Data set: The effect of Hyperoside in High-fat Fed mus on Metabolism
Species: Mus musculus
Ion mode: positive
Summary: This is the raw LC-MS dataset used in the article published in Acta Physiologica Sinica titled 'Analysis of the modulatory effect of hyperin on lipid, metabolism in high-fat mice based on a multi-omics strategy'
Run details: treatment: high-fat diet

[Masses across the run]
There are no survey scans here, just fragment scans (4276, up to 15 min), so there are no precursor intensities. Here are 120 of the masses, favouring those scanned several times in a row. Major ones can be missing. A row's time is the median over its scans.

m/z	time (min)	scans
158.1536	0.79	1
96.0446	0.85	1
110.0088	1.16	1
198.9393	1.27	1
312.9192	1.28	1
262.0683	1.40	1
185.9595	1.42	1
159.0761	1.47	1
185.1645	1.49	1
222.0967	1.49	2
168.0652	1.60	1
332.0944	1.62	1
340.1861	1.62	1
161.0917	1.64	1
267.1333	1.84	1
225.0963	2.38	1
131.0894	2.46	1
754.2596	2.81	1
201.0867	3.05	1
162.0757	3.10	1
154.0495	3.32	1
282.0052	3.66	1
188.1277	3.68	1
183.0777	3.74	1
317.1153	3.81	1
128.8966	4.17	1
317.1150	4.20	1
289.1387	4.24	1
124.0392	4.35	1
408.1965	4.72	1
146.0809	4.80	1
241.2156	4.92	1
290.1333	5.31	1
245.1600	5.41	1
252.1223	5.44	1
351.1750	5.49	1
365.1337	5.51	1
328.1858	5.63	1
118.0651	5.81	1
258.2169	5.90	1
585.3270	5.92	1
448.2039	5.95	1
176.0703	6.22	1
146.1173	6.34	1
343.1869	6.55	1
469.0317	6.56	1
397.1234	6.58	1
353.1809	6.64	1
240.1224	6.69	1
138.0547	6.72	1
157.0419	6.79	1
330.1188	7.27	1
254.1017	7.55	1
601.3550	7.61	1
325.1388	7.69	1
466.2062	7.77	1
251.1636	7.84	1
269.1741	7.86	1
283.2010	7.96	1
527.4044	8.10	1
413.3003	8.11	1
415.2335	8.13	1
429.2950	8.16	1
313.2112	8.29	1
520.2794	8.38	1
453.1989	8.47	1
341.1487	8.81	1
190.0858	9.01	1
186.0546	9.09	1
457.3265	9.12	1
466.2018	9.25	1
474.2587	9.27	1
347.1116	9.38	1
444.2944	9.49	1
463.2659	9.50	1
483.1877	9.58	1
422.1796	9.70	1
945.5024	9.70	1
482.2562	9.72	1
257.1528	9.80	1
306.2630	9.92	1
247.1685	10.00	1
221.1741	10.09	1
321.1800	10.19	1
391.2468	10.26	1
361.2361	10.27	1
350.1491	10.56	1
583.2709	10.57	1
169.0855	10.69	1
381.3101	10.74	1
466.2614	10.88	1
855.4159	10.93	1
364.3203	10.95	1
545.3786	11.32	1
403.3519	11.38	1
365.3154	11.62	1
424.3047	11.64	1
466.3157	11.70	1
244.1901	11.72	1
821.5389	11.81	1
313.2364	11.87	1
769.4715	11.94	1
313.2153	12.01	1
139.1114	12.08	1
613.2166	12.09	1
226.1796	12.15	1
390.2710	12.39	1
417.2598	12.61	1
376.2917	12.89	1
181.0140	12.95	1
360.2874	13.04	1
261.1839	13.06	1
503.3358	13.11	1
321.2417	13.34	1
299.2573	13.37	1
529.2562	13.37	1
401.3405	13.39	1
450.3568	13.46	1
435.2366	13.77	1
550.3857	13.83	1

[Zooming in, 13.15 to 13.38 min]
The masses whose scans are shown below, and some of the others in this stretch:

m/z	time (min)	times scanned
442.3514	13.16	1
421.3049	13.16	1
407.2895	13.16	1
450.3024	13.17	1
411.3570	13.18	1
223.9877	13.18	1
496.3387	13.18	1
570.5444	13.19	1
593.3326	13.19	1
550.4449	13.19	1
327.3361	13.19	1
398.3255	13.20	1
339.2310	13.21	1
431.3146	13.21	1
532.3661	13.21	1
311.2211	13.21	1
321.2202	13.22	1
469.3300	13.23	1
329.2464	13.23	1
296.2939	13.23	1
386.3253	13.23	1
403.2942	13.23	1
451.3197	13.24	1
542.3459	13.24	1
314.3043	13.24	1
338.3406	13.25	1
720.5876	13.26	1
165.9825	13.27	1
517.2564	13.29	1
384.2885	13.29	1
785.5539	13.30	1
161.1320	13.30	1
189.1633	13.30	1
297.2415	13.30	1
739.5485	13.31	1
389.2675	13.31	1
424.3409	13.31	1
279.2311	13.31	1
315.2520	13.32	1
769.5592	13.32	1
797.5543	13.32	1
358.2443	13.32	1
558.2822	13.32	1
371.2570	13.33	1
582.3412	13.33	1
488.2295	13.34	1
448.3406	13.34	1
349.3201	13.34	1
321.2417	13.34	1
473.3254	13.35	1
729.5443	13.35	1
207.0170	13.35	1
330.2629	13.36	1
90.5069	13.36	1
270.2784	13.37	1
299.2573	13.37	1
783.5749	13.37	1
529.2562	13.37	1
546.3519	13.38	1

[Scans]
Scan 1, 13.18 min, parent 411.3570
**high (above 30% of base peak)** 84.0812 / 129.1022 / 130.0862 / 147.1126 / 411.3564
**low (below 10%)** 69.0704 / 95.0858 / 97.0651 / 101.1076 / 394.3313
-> Likely formula C24H46N2O3 ([M+H]+, ion C24H47N2O3+).
Peak assignments: 84.0812 C5H10N+; 95.0858 C7H11+; 129.1022 C6H13N2O+; 130.0862 C6H12NO2+; 147.1126 C6H15N2O2+; 394.3313 C24H44NO3+ loss of NH3; 411.3564 precursor

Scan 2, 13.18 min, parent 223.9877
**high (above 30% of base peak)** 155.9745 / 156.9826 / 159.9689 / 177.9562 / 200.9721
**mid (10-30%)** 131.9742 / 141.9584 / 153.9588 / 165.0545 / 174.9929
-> Likely inorganic or metal-containing ion.

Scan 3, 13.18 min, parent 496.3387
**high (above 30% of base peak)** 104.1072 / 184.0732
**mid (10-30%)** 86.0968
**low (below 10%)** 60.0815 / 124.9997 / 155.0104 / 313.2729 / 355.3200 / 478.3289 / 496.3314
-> [M+H]+ of LPC 16:0, C24H50NO7P (rule-based lipid annotation). Branching and the place of the chain on the backbone are not determined.
Peak assignments: 86.0968 C5H12N+; 104.1072 C5H14NO+; 155.0104 C3H8O5P+; 184.0732 C5H15NO4P+; 355.3200 C22H43O3+; 478.3289 C24H49NO6P+ loss of H2O

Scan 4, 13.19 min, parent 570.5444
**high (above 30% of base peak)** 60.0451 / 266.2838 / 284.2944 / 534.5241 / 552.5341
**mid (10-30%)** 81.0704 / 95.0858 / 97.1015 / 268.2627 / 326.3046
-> Likely formula C35H71NO4 ([M+H]+, ion C35H72NO4+).
Peak assignments: 60.0451 C2H6NO+; 81.0704 C6H9+; 95.0858 C7H11+; 97.1015 C7H13+; 266.2838 C18H36N+; 268.2627 C17H34NO+; 284.2944 C18H38NO+; 326.3046 C20H40NO2+; 534.5241 C35H68NO2+ loss of 2 H2O; 552.5341 C35H70NO3+ loss of H2O

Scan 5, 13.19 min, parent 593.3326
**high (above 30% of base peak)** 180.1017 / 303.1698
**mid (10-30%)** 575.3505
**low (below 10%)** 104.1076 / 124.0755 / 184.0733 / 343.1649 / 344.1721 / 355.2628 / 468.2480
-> [M+H]+ of C33H44N4O6; best candidate, uncertain: Urobilinogen, CCC1=C(C)C(Cc2[nH]c(Cc3[nH]c(CC4NC(=O)C(C)=C4CC)c(C)c3CCC(=O)O)c(CCC(=O)O)c2C)NC1=O. Class: Tetrapyrroles and derivatives.
Possible structures for C33H44N4O6 [M+H]+ (probability): Urobilinogen, CCC1=C(C)C(Cc2[nH]c(Cc3[nH]c(CC4NC(=O)C(C)=C4CC)c(C)c3CCC(=O)O)c(CCC(=O)O)c2C)NC1=O: 0.69; CCC1=C(C)C(Cc2[nH]c(Cc3[nH]c(CC4NC(=O)C(CC)=C4C)c(C)c3CCC(=O)O)c(CCC(=O)O)c2C)NC1=O: 0.06; not listed: 0.25
Peak assignments: 124.0755 C7H10NO+; 180.1017 C10H14NO2+; 303.1698 C17H23N2O3+; 343.1649 C19H23N2O4+; 468.2480 C26H34N3O5+

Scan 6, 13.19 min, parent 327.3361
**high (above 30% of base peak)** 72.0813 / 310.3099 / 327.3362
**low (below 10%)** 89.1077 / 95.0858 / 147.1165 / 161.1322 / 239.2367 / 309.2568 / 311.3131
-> Level 2: palmitoylputrescine | C20H42N2O | [M+H]+ | CCCCCCCCCCCCCCCC(=O)NCCCCN Chain isomers are possible. Class: Fatty Acyls.
Peak assignments: 72.0813 C4H10N+; 89.1077 C4H13N2+; 95.0858 C7H11+; 239.2367 C16H31O+ loss of C4H12N2; 310.3099 C20H40NO+ loss of NH3; 327.3362 precursor

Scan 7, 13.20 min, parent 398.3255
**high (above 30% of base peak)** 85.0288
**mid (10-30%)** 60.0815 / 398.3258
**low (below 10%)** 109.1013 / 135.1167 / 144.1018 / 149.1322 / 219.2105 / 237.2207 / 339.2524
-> Lipid: CAR 16:1 (C23H43NO4, [M+H]+).
Peak assignments: 60.0815 C3H10N+; 85.0288 C4H5O2+; 398.3258 precursor

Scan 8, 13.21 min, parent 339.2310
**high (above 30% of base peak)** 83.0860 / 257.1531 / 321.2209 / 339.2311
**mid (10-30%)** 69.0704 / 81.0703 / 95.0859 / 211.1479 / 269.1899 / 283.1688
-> Tentative composition C23H31O2+.
Peak assignments: 69.0704 C5H9+; 81.0703 C6H9+; 83.0860 C6H11+; 95.0859 C7H11+; 211.1479 C16H19+; 257.1531 C17H21O2+ loss of C6H10; 269.1899 C19H25O+ loss of C4H6O; 283.1688 C19H23O2+ loss of C4H8; 321.2209 C23H29O+ loss of H2O; 339.2311 precursor

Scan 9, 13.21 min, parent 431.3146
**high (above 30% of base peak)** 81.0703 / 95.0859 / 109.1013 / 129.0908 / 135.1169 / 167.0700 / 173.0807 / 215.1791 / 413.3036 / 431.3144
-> The ion is C27H43O4+. Class: Steroids and steroid derivatives.
Peak assignments: 81.0703 C6H9+; 95.0859 C7H11+; 109.1013 C8H13+; 129.0908 C7H13O2+; 135.1169 C10H15+; 167.0700 C9H11O3+; 173.0807 C8H13O4+; 215.1791 C16H23+; 431.3144 precursor

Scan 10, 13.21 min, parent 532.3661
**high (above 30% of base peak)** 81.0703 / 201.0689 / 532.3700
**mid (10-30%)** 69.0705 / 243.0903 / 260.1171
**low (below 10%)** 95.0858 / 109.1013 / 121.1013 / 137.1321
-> Likely formula C29H49N5O2S ([M+H]+, ion C29H50N5O2S+).
Possible structures for C29H49N5O2S [M+H]+ (probability): CC(C)=CCCC(C)=CCCC(C)=CCCC(C)=CCSCC1NC(=O)C(CCCN=C(N)N)NC1=O (in silico): 0.10; not listed: 0.90
Peak assignments: 69.0705 C5H9+; 81.0703 C6H9+; 95.0858 C7H11+; 109.1013 C8H13+; 121.1013 C9H13+; 137.1321 C10H17+; 243.0903 C9H15N4O2S+; 260.1171 C9H18N5O2S+; 532.3700 precursor

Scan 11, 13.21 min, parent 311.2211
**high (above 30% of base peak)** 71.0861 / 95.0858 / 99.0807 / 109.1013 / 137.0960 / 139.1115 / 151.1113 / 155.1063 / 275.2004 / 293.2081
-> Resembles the [M+H]+ spectrum of FA 18:3;O (m/z 295.2268); the precursor differs by +O. So [M+H]+ of C18H30O4. The link is tentative.
Peak assignments: 71.0861 C5H11+; 95.0858 C7H11+; 99.0807 C6H11O+; 109.1013 C8H13+; 137.0960 C9H13O+; 139.1115 C9H15O+; 151.1113 C10H15O+

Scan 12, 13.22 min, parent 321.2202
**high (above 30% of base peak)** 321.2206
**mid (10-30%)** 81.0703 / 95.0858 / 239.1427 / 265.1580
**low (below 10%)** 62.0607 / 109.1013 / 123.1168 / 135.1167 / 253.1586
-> Tentative composition C23H29O+. This ion alone may not settle the call.
Peak assignments: 81.0703 C6H9+; 95.0858 C7H11+; 109.1013 C8H13+; 123.1168 C9H15+; 135.1167 C10H15+; 239.1427 C17H19O+ loss of C6H10; 253.1586 C18H21O+ loss of C5H8; 265.1580 C19H21O+ loss of C4H8; 321.2206 precursor

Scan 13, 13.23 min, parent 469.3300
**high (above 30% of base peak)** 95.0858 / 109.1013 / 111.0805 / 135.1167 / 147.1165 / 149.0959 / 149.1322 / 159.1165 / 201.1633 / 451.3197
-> Losses from the precursor: H2O to 451.3197. Small ions: 159.1165 C12H15+, 149.1322 C11H17+, 149.0959 C10H13O+, 147.1165 C11H15+, 135.1167 C10H15+, 111.0805 C7H11O+, 109.1013 C8H13+, 95.0858 C7H11+. No confident formula. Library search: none.

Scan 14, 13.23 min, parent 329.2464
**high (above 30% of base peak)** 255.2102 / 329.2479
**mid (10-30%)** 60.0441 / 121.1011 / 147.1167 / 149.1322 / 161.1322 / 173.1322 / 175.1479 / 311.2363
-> The ion is C22H33O2+. Class: Steroids and steroid derivatives.
Peak assignments: 121.1011 C9H13+; 147.1167 C11H15+; 149.1322 C11H17+; 161.1322 C12H17+; 173.1322 C13H17+; 175.1479 C13H19+; 255.2102 C19H27+ loss of C3H6O2; 311.2363 C22H31O+ loss of H2O; 329.2479 precursor

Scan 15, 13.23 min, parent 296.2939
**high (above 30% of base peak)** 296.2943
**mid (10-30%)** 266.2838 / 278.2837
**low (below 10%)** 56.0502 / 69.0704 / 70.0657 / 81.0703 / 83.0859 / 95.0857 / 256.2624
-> The ion is C19H38NO+.
Peak assignments: 56.0502 C3H6N+; 69.0704 C5H9+; 70.0657 C4H8N+; 81.0703 C6H9+; 83.0859 C6H11+; 95.0857 C7H11+; 266.2838 C18H36N+ loss of CH2O; 278.2837 C19H36N+ loss of H2O; 296.2943 precursor

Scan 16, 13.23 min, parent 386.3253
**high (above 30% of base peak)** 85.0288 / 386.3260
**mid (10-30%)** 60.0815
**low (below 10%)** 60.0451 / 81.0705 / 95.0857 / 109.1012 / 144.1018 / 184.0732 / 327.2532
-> CAR 15:0, C22H43NO4, [M+H]+; acylcarnitine by its class-specific fragments.
Peak assignments: 60.0815 C3H10N+; 85.0288 C4H5O2+; 327.2532 C19H35O4+ loss of C3H9N; 386.3260 precursor

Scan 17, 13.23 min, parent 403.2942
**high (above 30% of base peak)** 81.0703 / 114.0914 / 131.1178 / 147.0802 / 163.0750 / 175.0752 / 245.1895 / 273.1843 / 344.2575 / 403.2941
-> Tentative composition C24H39N2O3+.
Peak assignments: 81.0703 C6H9+; 114.0914 C6H12NO+; 131.1178 C6H15N2O+; 147.0802 C10H11O+; 163.0750 C10H11O2+; 175.0752 C11H11O2+; 245.1895 C17H25O+; 273.1843 C18H25O2+; 344.2575 C22H34NO2+ loss of C2H5NO; 403.2941 precursor

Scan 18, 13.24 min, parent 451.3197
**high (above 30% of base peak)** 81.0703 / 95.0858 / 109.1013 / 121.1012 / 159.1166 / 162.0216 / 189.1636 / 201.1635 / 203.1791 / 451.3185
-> The ion is C30H43O3+.
Peak assignments: 81.0703 C6H9+; 95.0858 C7H11+; 109.1013 C8H13+; 121.1012 C9H13+; 159.1166 C12H15+; 189.1636 C14H21+; 201.1635 C15H21+; 203.1791 C15H23+; 451.3185 precursor

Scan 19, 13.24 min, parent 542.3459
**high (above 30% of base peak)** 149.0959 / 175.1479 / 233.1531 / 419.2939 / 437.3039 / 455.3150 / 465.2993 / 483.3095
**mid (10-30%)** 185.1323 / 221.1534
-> Formula candidates: C32H48NO6+ 0.86. If C32H48NO6+: fragments: 483.3095 C30H43O5+, 465.2993 C30H41O4+, 455.3150 C29H43O4+, 437.3039 C29H41O3+, 419.2939 C29H39O2+, 233.1531 C15H21O2+, 221.1534 C14H21O2+, 185.1323 C14H17+, 175.1479 C13H19+, 149.0959 C10H13O+. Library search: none.

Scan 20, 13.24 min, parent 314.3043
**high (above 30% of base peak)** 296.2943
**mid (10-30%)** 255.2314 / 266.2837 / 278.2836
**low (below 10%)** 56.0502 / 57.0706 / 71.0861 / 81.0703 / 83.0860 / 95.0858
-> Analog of SPB 17:1;O2; mass difference +28.0313, +C2H4. That gives C19H39NO2 ([M+H]+). The link is tentative.
Peak assignments: 56.0502 C3H6N+; 57.0706 C4H9+; 71.0861 C5H11+; 81.0703 C6H9+; 83.0860 C6H11+; 95.0858 C7H11+; 266.2837 C18H36N+ loss of CH4O2; 278.2836 C19H36N+ loss of 2 H2O; 296.2943 C19H38NO+ loss of H2O

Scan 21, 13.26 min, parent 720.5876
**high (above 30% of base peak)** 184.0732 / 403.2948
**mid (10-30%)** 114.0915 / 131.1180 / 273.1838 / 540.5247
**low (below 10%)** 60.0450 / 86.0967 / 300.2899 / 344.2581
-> [M+H]+ of PC O-32:0, C40H82NO7P (rule-based lipid annotation).
Peak assignments: 60.0450 C2H6NO+; 86.0967 C5H12N+; 114.0915 C6H12NO+; 184.0732 C5H15NO4P+; 300.2899 C18H38NO2+; 344.2581 C22H34NO2+

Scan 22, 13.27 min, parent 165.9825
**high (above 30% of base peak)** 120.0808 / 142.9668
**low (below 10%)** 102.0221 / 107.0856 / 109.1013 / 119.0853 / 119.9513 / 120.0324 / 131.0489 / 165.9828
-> Reads as chromium adduct ion (CrC4H6N2O2+).

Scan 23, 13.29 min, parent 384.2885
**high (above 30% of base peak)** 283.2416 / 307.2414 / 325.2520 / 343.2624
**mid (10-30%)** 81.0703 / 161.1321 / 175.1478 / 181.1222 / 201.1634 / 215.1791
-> The ion is C25H38NO2+. Class: Steroids and steroid derivatives.
Peak assignments: 81.0703 C6H9+; 161.1321 C12H17+; 175.1478 C13H19+; 181.1222 C11H17O2+; 201.1634 C15H21+; 215.1791 C16H23+; 283.2416 C21H31+; 307.2414 C23H31+ loss of C2H7NO2; 325.2520 C23H33O+ loss of C2H5NO; 343.2624 C23H35O2+ loss of C2H3N

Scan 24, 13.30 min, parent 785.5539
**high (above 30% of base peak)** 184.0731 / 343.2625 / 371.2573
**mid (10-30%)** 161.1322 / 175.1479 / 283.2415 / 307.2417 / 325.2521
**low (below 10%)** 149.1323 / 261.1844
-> Small ions: 161.1322 C12H17+, 149.1323 C11H17+. No confident formula. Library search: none.

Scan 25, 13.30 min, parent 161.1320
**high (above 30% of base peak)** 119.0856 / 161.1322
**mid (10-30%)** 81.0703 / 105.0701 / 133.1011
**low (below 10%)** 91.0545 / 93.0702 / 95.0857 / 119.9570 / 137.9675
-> The ion is C12H17+.
Peak assignments: 81.0703 C6H9+ loss of C6H8; 91.0545 C7H7+ loss of C5H10; 93.0702 C7H9+ loss of C5H8; 95.0857 C7H11+ loss of C5H6; 105.0701 C8H9+ loss of C4H8; 119.0856 C9H11+ loss of C3H6; 133.1011 C10H13+ loss of C2H4; 161.1322 precursor

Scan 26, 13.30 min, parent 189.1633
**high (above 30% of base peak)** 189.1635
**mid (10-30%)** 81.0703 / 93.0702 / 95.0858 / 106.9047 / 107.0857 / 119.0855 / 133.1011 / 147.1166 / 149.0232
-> The ion is C14H21+.
Peak assignments: 81.0703 C6H9+; 93.0702 C7H9+ loss of C7H12; 95.0858 C7H11+ loss of C7H10; 107.0857 C8H11+ loss of C6H10; 119.0855 C9H11+ loss of C5H10; 133.1011 C10H13+ loss of C4H8; 147.1166 C11H15+ loss of C3H6; 189.1635 precursor

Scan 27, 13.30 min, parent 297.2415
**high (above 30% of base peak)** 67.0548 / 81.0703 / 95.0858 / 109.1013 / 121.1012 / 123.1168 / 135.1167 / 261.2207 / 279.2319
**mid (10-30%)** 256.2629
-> The ion is C18H33O3+.
Peak assignments: 67.0548 C5H7+; 81.0703 C6H9+; 95.0858 C7H11+; 109.1013 C8H13+; 121.1012 C9H13+; 123.1168 C9H15+; 135.1167 C10H15+; 261.2207 C18H29O+ loss of 2 H2O; 279.2319 C18H31O2+ loss of H2O

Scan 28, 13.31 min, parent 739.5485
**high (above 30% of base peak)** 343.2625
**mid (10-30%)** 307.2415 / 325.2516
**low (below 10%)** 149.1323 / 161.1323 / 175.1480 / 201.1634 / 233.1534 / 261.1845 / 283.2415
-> Formula candidates: C46H75O7+ 0.75. Top candidate: [M+H]+ of C46H74O7. If C46H75O7+: fragments: 343.2625 C23H35O2+, 325.2516 C23H33O+, 307.2415 C23H31+, 283.2415 C21H31+, 261.1845 C17H25O2+, 233.1534 C15H21O2+, 201.1634 C15H21+, 175.1480 C13H19+, 161.1323 C12H17+, 149.1323 C11H17+. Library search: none.

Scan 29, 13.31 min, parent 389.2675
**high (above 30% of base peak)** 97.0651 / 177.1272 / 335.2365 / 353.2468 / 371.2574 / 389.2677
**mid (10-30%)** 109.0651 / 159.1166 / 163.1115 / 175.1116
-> The ion is C24H37O4+. Class: Steroids and steroid derivatives.
Peak assignments: 97.0651 C6H9O+; 109.0651 C7H9O+; 159.1166 C12H15+; 163.1115 C11H15O+; 175.1116 C12H15O+; 177.1272 C12H17O+; 335.2365 C24H31O+ loss of 3 H2O; 353.2468 C24H33O2+ loss of 2 H2O; 371.2574 C24H35O3+ loss of H2O; 389.2677 precursor

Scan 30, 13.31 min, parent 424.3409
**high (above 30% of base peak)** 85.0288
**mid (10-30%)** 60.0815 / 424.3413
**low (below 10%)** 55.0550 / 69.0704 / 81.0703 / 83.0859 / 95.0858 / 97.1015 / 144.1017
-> The ion is C25H46NO4+. Class: Fatty Acyls.
Peak assignments: 60.0815 C3H10N+; 69.0704 C5H9+; 83.0859 C6H11+; 85.0288 C4H5O2+; 97.1015 C7H13+; 144.1017 C7H14NO2+; 424.3413 precursor

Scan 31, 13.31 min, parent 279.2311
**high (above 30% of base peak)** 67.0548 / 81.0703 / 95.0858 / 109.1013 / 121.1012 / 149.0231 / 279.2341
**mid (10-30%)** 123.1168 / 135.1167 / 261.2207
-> The ion is C18H31O2+. Class: Fatty Acyls.
Peak assignments: 67.0548 C5H7+; 81.0703 C6H9+; 95.0858 C7H11+; 109.1013 C8H13+; 121.1012 C9H13+; 123.1168 C9H15+; 135.1167 C10H15+; 261.2207 C18H29O+ loss of H2O; 279.2341 precursor

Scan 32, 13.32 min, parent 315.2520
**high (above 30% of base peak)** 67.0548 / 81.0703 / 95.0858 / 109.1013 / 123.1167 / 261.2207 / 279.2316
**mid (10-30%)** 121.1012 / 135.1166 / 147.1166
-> Likely formula C18H34O4 ([M+H]+, ion C18H35O4+).
Possible structures for C18H34O4 [M+H]+ (probability): 18-hydroxy-(9,10)-epoxy-octadecanoate, O=C(O)CCCCCCCC1OC1CCCCCCCCO: 0.10; not listed: 0.90
Peak assignments: 67.0548 C5H7+; 81.0703 C6H9+; 95.0858 C7H11+; 109.1013 C8H13+; 121.1012 C9H13+; 123.1167 C9H15+; 135.1166 C10H15+; 147.1166 C11H15+; 261.2207 C18H29O+ loss of 3 H2O; 279.2316 C18H31O2+ loss of 2 H2O

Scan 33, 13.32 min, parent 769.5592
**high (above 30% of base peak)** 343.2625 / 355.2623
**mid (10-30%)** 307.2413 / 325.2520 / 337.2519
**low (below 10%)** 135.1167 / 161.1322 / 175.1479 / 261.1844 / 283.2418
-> Small ions: 161.1322 C12H17+, 135.1167 C10H15+. No confident formula. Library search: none.

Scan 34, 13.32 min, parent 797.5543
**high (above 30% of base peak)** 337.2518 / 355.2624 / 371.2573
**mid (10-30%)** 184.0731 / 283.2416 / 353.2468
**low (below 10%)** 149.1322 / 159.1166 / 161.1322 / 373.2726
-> Small ions: 161.1322 C12H17+, 159.1166 C12H15+, 149.1322 C11H17+. No confident formula. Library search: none.

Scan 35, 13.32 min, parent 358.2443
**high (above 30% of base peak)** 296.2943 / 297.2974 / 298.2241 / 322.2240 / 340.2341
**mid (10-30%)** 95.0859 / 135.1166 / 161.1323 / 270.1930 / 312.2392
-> Losses from the precursor: H2O to 340.2341, 2 H2O to 322.2240, CH2O2 to 312.2392, C2H4O2 to 298.2241. Small ions: 135.1166 C10H15+, 95.0859 C7H11+. No confident formula. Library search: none.

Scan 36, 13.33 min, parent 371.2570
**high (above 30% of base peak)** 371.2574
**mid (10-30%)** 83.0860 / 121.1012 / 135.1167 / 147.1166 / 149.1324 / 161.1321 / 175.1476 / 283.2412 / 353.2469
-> Level 3: related to the [M+H-2H2O]+ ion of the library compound, CC(CC(=O)O)C1CCC2C3CC(O)C4CC(O)CCC4(C)C3CCC12C, with +CO (+27.9949 Da). Ion formula C24H35O3+. The formula is firmer than the structure.
Peak assignments: 121.1012 C9H13+; 135.1167 C10H15+; 147.1166 C11H15+; 149.1324 C11H17+; 161.1321 C12H17+; 175.1476 C13H19+; 283.2412 C21H31+ loss of C3H4O3; 353.2469 C24H33O2+ loss of H2O; 371.2574 precursor

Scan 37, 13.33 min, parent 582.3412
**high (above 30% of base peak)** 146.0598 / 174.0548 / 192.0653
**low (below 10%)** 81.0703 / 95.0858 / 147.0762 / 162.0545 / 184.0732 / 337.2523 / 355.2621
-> Likely formula C34H47NO7 ([M+H]+, ion C34H48NO7+).
Possible structures for C34H47NO7 [M+H]+ (probability): CC(CCC(=O)O)C1CCC2C3C(O)CC4CC(OC(=O)CC5C(=O)Nc6ccccc65)CCC4(C)C3CC(O)C12C (in silico): 0.17; not listed: 0.83
Peak assignments: 146.0598 C9H8NO+; 174.0548 C10H8NO2+; 192.0653 C10H10NO3+; 355.2621 C24H35O2+

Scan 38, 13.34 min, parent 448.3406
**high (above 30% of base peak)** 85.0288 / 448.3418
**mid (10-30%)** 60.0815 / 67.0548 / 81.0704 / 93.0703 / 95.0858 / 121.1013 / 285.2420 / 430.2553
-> [M+H]+ of CAR 20:4, C27H45NO4; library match, given at the level the spectrum supports. (acylcarnitine).
Peak assignments: 60.0815 C3H10N+; 67.0548 C5H7+; 81.0704 C6H9+; 85.0288 C4H5O2+; 93.0703 C7H9+; 95.0858 C7H11+; 121.1013 C9H13+; 448.3418 precursor

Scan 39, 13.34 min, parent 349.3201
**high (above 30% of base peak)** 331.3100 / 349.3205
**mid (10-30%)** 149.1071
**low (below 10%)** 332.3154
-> Tentative composition C22H41N2O+.
Peak assignments: 149.1071 C9H13N2+; 331.3100 C22H39N2+ loss of H2O; 349.3205 precursor

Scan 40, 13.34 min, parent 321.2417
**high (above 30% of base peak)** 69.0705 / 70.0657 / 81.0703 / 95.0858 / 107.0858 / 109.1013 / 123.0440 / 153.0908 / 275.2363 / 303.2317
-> Losses from the precursor: H2O to 303.2317, CH2O2 to 275.2363. Small ions: 123.0440 C7H7O2+, 109.1013 C8H13+, 107.0858 C8H11+, 95.0858 C7H11+, 81.0703 C6H9+. No confident formula. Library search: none.

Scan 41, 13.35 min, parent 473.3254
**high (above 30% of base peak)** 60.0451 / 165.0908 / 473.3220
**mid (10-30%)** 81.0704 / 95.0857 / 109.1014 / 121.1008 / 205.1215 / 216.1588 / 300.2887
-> The ion is C29H45O5+. Class: Prenol lipids.
Possible structures for C29H44O5 [M+H]+ (probability): COc1cc(C)c(OC)c(CC=C(C)CC(O)C=C(C)CCCC(C)C(=O)CC2OC2(C)C)c1: 0.05; COc1cc(C)c(OC)c(CC=C(C)CC(=O)C=C(C)CCCC(C)C(=O)CCC(C)(C)O)c1: 0.04; COc1cc(C)c(OC)c(CC=C(C)CC(O)C=C(C)CCC=C(C)C2CC(O)C(C)(C)O2)c1: 0.04; COc1cc(C)c(OC)c(CC=C(C)CC(=O)CC2(C)CCCC2(C)C(=O)CCC(C)(C)O)c1: 0.03; COc1cc(C)c(OC)c(CC=C(C)CC(=O)C=C(C)CCC=C(C)CCC(O)C(C)(C)O)c1: 0.03; not listed: 0.81
Peak assignments: 81.0704 C6H9+; 95.0857 C7H11+; 109.1014 C8H13+; 121.1008 C9H13+; 165.0908 C10H13O2+; 205.1215 C13H17O2+; 473.3220 precursor

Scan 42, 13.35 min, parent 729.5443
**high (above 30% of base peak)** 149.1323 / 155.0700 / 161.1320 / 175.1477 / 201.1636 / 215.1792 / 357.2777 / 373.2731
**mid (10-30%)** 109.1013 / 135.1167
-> Formula candidates: C48H73O5+ 0.55. Top candidate: [M+H]+ of C48H72O5. If C48H73O5+: peaks explained: 373.2731 C24H37O3+, 357.2777 C24H37O2+, 215.1792 C16H23+, 201.1636 C15H21+, 175.1477 C13H19+, 161.1320 C12H17+, 155.0700 C8H11O3+, 149.1323 C11H17+, 135.1167 C10H15+, 109.1013 C8H13+. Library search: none.

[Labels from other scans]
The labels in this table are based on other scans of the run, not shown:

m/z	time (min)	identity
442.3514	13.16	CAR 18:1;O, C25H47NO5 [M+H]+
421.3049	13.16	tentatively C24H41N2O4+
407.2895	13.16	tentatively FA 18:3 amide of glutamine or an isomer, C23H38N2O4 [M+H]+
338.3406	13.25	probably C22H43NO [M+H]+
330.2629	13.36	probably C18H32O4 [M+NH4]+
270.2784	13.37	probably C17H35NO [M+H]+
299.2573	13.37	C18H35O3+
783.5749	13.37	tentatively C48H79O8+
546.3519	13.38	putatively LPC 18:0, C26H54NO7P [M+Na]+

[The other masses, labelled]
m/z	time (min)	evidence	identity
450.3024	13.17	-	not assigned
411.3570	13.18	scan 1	probably C24H46N2O3 [M+H]+
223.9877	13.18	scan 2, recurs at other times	probably an inorganic or metal-containing ion (perhaps background, or a peak's tail)
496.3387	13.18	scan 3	LPC 16:0, C24H50NO7P [M+H]+
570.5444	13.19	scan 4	probably C35H71NO4 [M+H]+
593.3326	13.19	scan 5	tentatively Urobilinogen, C33H44N4O6 [M+H]+
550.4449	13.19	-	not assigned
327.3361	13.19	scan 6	putatively palmitoylputrescine or an isomer, C20H42N2O [M+H]+
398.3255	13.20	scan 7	CAR 16:1, C23H43NO4 [M+H]+
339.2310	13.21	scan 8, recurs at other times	tentatively C23H31O2+ (perhaps background, or a peak's tail)
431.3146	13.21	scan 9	C27H43O4+
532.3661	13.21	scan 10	probably C29H49N5O2S [M+H]+
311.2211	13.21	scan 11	probably C18H30O4 [M+H]+
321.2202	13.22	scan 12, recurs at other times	tentatively C23H29O+ (perhaps background, or a peak's tail)
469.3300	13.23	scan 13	not assigned
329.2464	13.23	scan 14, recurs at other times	C22H33O2+ (perhaps background, or a peak's tail)
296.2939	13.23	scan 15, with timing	probably [M+H-H2O]+ of the molecule that gives 314.3043 (C19H39NO2)
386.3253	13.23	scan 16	CAR 15:0, C22H43NO4 [M+H]+
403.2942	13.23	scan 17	tentatively C24H39N2O3+
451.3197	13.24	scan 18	C30H43O3+
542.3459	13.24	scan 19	not assigned
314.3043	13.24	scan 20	probably C19H39NO2 [M+H]+
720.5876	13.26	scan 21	PC O-32:0, C40H82NO7P [M+H]+
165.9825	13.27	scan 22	probably a chromium adduct ion
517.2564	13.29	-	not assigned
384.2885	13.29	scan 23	C25H38NO2+
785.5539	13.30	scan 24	not assigned
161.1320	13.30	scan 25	C12H17+
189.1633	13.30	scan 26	C14H21+
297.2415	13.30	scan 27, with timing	probably [M+H-H2O]+ of the molecule that gives 315.2520 (C18H34O4)
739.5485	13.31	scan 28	not assigned
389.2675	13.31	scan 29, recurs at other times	C24H37O4+ (perhaps background, or a peak's tail)
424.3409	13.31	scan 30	C25H46NO4+
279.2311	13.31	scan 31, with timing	probably [M+H-2H2O]+ of the molecule that gives 315.2520 (C18H34O4)
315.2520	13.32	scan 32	probably C18H34O4 [M+H]+
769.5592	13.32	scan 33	not assigned
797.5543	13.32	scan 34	not assigned
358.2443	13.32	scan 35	not assigned
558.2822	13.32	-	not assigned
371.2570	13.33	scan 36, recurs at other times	C24H35O3+ (perhaps background, or a peak's tail)
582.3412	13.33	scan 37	probably C34H47NO7 [M+H]+
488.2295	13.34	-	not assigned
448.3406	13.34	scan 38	putatively CAR 20:4, C27H45NO4 [M+H]+
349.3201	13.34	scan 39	tentatively C22H41N2O+
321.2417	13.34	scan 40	not assigned
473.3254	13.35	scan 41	C29H45O5+
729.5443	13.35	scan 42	not assigned
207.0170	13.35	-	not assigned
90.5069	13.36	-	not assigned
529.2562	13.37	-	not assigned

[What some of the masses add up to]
- At 13.24 min, 2 masses probably come from one molecule, C19H39NO2: 314.3043 [M+H]+ and 296.2939 [M+H-H2O]+.
- At 13.32 min, 3 masses probably come from one molecule, C18H34O4: 315.2520 [M+H]+, 297.2415 [M+H-H2O]+ and 279.2311 [M+H-2H2O]+.